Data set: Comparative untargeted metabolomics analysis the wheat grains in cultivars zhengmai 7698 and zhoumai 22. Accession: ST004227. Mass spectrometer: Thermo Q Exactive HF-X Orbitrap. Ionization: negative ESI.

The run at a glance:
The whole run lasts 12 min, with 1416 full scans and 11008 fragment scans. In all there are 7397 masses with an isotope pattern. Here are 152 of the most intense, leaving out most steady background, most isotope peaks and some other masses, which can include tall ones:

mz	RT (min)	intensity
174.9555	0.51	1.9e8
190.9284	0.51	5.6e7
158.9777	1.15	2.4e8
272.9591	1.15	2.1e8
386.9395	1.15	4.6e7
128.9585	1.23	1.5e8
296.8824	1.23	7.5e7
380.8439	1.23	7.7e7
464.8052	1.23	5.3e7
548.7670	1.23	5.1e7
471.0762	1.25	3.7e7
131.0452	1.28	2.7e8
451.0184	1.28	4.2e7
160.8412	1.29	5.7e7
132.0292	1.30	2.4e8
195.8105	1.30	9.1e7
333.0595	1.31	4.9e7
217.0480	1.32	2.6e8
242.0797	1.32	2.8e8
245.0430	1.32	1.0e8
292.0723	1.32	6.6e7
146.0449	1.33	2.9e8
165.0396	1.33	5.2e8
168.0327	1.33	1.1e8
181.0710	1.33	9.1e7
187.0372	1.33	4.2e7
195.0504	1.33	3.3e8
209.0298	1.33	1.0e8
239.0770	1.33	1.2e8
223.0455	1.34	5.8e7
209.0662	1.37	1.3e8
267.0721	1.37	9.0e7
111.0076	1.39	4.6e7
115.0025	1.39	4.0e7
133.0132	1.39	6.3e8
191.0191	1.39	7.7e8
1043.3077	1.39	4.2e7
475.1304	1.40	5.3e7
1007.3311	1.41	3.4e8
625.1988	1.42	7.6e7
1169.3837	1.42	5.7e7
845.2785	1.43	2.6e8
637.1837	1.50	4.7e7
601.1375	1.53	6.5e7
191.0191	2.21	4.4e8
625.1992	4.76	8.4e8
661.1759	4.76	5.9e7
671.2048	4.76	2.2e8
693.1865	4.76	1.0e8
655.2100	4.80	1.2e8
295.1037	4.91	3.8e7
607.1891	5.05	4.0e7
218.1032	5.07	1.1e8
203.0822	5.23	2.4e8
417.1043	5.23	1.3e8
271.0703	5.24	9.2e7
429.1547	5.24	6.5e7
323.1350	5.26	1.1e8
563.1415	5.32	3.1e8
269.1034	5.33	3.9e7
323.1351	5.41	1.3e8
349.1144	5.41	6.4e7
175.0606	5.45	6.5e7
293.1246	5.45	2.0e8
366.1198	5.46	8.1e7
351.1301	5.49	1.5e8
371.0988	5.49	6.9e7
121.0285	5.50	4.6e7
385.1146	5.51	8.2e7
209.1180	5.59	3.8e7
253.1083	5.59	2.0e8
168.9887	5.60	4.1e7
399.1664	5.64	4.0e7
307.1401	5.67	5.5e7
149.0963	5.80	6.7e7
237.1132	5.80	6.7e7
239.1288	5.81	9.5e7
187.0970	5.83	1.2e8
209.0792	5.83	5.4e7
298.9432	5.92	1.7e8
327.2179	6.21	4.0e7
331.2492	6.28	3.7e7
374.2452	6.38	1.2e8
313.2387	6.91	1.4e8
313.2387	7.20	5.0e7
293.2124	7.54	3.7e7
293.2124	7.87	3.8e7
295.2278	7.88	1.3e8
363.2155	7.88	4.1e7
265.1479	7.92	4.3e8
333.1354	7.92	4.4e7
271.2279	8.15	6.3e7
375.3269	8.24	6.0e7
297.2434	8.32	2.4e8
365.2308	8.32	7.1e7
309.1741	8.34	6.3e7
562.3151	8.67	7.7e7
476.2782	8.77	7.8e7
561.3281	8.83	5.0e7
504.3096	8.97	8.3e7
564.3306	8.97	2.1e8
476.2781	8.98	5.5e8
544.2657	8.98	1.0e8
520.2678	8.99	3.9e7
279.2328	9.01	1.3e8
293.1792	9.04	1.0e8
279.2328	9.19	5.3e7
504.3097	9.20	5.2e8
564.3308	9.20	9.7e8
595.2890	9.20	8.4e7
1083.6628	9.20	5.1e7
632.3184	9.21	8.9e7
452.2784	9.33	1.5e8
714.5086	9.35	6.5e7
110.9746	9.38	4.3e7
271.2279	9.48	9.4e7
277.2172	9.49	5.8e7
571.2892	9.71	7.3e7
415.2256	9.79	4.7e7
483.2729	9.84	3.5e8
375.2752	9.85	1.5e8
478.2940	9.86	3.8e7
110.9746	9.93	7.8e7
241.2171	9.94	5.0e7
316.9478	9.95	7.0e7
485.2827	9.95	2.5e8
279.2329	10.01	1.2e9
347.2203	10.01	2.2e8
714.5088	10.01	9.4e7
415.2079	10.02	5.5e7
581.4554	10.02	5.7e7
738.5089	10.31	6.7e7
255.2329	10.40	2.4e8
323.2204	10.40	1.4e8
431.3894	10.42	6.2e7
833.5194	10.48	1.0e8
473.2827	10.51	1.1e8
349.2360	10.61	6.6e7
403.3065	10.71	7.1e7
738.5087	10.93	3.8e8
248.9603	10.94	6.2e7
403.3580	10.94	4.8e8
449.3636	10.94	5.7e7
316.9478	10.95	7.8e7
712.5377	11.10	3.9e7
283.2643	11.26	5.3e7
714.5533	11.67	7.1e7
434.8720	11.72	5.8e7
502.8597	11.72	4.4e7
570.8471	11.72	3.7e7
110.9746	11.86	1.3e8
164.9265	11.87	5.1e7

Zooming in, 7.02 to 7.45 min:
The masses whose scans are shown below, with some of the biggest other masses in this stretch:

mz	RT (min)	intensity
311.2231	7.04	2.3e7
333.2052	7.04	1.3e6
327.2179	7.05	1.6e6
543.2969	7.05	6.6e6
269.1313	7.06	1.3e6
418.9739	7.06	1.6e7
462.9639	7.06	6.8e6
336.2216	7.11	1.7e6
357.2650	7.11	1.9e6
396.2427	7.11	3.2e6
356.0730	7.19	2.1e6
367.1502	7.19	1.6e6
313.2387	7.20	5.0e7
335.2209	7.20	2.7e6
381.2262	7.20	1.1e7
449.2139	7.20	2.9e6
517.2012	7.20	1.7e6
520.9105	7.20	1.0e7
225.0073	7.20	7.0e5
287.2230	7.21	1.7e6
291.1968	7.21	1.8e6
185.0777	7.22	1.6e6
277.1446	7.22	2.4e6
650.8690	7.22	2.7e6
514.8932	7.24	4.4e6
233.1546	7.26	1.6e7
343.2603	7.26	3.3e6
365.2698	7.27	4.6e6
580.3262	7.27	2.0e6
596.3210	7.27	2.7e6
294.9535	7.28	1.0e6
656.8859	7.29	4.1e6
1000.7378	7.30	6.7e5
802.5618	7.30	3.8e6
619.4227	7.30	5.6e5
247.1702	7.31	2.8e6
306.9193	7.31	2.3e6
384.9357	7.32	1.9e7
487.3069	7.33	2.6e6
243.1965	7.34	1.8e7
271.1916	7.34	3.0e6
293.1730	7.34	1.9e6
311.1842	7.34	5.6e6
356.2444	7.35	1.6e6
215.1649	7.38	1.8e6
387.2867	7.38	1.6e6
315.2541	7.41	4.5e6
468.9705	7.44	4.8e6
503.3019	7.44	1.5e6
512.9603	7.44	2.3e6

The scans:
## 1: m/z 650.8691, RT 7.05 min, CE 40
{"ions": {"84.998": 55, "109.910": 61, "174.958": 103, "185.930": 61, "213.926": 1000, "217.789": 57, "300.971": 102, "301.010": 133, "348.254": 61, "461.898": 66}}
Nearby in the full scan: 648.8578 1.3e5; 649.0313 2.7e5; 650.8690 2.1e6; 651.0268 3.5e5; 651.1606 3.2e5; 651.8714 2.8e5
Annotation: Likely inorganic or metal-containing ion. Confidence 0.65.

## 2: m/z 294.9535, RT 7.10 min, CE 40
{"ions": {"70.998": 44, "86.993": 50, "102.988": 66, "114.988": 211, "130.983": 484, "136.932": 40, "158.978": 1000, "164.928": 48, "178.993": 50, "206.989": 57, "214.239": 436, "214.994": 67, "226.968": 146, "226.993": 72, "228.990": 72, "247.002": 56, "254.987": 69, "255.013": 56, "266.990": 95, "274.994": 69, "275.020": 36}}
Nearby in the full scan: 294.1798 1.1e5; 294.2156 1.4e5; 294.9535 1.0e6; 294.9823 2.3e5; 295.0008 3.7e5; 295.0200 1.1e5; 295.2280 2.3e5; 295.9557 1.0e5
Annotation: Likely inorganic or metal-containing ion. A better scan would help confirm this. Confidence 0.78. The spectrum may be mixed.

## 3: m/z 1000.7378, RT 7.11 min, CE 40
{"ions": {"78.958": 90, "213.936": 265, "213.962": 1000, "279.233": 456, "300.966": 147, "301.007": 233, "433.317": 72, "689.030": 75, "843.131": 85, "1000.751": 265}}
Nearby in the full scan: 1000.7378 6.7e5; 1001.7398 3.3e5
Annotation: Best ion formula, uncertain: C59H103NO9P-.

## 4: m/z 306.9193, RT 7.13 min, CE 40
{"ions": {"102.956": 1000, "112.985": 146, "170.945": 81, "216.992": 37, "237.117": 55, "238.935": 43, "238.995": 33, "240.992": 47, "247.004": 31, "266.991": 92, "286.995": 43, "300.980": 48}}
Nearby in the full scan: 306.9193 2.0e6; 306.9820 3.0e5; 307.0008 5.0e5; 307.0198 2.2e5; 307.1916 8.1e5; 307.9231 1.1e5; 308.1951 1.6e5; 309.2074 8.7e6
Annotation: Likely inorganic or metal-containing ion. Confidence 0.80.

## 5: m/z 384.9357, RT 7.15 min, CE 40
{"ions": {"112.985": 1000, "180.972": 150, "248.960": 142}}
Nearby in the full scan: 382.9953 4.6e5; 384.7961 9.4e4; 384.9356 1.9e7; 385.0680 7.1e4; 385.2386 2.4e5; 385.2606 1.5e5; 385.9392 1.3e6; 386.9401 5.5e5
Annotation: Probably not a sample metabolite as such: salt cluster ion, C6O6F9Na2-. Confidence 0.96.

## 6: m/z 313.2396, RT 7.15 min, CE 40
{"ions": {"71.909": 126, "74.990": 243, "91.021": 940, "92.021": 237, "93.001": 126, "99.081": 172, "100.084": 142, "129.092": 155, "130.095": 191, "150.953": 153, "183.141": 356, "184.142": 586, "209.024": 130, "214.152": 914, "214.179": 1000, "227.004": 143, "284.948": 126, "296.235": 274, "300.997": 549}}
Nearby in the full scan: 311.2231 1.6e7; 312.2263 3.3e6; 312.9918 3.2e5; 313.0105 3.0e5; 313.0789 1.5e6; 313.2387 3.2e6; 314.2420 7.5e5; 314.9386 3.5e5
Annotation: Best ion formula, uncertain: C18H33O4-. A better scan would help confirm this. Some main peaks are unassigned, so the spectrum may be mixed.

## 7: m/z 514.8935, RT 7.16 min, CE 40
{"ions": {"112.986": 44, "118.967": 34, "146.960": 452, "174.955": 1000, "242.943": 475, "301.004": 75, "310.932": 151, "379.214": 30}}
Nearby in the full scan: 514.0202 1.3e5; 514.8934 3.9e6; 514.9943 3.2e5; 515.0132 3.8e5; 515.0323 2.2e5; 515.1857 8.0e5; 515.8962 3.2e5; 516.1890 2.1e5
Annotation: Likely inorganic or metal-containing ion. A better scan would help confirm this. Confidence 0.78.

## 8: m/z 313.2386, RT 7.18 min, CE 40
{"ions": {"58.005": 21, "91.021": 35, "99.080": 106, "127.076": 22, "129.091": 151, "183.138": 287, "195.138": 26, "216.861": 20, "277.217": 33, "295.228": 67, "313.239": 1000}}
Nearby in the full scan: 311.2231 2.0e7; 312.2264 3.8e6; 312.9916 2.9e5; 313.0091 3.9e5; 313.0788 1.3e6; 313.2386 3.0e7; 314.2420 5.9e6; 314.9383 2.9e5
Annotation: Fragments: 183.138 C11H19O2-, 129.091 C7H13O2-, 99.080 C6H11O-. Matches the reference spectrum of FA 18:1;O2: C18H34O4, ion [M-H]-.

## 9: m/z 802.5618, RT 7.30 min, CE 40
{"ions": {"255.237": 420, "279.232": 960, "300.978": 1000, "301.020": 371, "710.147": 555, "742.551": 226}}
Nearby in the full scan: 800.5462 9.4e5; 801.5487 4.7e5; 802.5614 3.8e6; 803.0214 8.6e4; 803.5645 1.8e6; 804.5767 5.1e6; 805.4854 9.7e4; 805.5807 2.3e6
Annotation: Composition C43H81NO10P-; not identified further. A better scan would help confirm this.

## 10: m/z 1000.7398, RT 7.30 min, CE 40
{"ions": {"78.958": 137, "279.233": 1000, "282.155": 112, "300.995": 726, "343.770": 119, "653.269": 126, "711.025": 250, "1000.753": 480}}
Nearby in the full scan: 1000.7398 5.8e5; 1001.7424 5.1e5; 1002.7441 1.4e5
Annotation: Best ion formula, uncertain: C59H103NO9P-. A better scan would help confirm this.

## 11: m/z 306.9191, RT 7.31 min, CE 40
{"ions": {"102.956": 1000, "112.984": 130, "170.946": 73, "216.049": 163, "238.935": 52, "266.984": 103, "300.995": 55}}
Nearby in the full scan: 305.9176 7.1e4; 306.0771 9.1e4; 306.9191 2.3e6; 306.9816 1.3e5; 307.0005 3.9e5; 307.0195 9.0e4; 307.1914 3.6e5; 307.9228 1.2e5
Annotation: Likely inorganic or metal-containing ion. Confidence 0.80.

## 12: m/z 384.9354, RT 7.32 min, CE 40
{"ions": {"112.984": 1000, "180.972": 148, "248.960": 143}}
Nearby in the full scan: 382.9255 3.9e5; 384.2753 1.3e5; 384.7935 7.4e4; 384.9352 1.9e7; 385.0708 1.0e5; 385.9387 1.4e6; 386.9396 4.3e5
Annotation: Probably not a sample metabolite as such: salt cluster ion, C6O6F9Na2-. Confidence 0.96.

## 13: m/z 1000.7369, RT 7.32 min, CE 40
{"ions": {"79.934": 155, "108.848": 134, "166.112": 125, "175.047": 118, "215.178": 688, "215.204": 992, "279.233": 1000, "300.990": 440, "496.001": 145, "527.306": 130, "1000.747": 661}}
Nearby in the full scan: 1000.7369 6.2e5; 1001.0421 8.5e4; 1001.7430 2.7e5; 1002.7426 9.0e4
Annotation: Ion C59H103NO9P-, likely [M-H]- of C59H104NO9P; structure open.

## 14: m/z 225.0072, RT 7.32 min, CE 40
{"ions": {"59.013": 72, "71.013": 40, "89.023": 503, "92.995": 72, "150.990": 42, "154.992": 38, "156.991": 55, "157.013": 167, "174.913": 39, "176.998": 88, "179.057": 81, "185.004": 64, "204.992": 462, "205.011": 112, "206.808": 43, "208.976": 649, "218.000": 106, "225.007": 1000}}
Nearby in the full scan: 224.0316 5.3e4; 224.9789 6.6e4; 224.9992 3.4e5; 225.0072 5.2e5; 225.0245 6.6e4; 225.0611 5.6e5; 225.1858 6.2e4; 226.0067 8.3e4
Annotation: No formula scored well. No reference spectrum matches. The spectrum may be mixed.

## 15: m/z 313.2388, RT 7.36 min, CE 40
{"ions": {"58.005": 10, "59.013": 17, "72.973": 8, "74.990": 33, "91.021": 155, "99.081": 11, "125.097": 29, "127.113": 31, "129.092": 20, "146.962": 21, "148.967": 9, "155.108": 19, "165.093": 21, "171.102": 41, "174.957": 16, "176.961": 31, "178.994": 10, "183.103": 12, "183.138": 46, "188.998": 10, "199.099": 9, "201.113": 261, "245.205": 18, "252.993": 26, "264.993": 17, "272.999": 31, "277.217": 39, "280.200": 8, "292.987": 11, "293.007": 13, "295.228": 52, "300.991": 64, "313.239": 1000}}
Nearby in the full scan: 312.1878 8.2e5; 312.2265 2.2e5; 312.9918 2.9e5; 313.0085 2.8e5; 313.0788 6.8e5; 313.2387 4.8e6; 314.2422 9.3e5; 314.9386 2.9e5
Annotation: No formula scored well. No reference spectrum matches.

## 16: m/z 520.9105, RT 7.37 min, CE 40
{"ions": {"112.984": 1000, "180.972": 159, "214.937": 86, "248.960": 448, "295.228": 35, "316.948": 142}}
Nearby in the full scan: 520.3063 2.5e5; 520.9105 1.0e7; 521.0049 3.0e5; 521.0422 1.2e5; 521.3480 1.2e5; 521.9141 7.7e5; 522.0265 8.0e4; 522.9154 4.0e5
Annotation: Likely inorganic or metal-containing ion. Confidence 0.80.

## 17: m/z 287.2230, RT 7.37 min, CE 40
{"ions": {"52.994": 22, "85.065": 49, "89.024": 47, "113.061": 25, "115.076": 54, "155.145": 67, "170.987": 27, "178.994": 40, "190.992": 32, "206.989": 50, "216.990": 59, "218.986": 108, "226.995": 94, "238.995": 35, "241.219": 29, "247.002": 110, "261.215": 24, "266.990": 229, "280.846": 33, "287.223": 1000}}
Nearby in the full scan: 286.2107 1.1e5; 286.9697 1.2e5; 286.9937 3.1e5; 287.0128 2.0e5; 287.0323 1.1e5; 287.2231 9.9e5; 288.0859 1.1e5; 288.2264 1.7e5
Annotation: No formula scored well. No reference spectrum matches.

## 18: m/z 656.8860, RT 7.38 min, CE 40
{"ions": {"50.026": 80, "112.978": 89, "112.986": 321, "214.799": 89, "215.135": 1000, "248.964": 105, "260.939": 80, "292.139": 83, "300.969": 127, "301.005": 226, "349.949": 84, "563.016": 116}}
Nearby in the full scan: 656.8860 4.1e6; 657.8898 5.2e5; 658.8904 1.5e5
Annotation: Likely inorganic or metal-containing ion. A better scan would help confirm this. Confidence 0.78.

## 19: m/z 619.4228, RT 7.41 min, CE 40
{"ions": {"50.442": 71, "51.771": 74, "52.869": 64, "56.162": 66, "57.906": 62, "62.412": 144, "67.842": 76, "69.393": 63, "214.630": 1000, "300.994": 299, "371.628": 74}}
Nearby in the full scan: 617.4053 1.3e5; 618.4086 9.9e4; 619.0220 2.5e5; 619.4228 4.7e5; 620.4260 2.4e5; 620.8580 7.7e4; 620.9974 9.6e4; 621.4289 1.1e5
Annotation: Best ion formula, uncertain: C36H59O8-. A better scan would help confirm this. Some main peaks are unassigned, so the spectrum may be mixed.

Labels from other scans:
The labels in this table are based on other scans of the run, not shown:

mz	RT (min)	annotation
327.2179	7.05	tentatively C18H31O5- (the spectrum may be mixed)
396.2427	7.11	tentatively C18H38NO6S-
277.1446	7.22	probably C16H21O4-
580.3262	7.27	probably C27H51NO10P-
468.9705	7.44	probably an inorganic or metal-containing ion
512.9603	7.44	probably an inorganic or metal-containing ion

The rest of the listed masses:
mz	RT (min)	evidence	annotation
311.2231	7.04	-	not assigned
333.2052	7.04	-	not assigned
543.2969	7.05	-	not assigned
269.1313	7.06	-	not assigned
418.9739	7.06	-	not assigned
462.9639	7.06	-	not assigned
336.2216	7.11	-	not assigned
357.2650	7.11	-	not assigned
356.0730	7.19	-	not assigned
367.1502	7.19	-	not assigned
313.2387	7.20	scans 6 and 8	putatively FA 18:1;O2, C18H34O4 [M-H]-
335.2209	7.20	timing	probably [M+Na-2H]- of the molecule that gives 313.2387 (putatively FA 18:1;O2)
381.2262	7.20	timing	probably [M-H+HCOONa]- of the molecule that gives 313.2387 (putatively FA 18:1;O2)
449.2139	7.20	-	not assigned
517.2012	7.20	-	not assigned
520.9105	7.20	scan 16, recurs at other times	probably an inorganic or metal-containing ion (perhaps background, or a peak's tail)
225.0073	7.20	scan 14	not assigned
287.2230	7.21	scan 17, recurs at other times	not assigned (perhaps background, or a peak's tail)
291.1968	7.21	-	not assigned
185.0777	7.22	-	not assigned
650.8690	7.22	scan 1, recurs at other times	probably an inorganic or metal-containing ion (perhaps background, or a peak's tail)
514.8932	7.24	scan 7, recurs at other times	probably an inorganic or metal-containing ion (perhaps background, or a peak's tail)
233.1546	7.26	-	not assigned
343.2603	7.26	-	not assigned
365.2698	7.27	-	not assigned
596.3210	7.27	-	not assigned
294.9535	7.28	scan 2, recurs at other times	probably an inorganic or metal-containing ion (perhaps background, or a peak's tail)
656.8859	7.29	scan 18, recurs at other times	probably an inorganic or metal-containing ion (perhaps background, or a peak's tail)
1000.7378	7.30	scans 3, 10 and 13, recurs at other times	probably C59H104NO9P [M-H]- (perhaps background, or a peak's tail)
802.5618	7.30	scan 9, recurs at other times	probably C43H81NO10P- (perhaps background, or a peak's tail)
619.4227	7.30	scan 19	tentatively C36H59O8- (the spectrum may be mixed)
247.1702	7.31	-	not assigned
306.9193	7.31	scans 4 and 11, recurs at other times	probably an inorganic or metal-containing ion (perhaps background, or a peak's tail)
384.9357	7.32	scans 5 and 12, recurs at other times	probably a salt cluster ion (perhaps background, or a peak's tail)
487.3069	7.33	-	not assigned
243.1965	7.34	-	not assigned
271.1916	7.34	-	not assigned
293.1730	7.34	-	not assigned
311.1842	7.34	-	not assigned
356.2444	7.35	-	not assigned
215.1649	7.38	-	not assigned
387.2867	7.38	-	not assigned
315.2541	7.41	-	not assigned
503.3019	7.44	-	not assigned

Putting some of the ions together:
- At 7.20 min, 3 masses probably come from one molecule, putatively FA 18:1;O2 (C18H34O4): 313.2387 [M-H]-, 335.2209 [M+Na-2H]- and 381.2262 [M-H+HCOONa]-.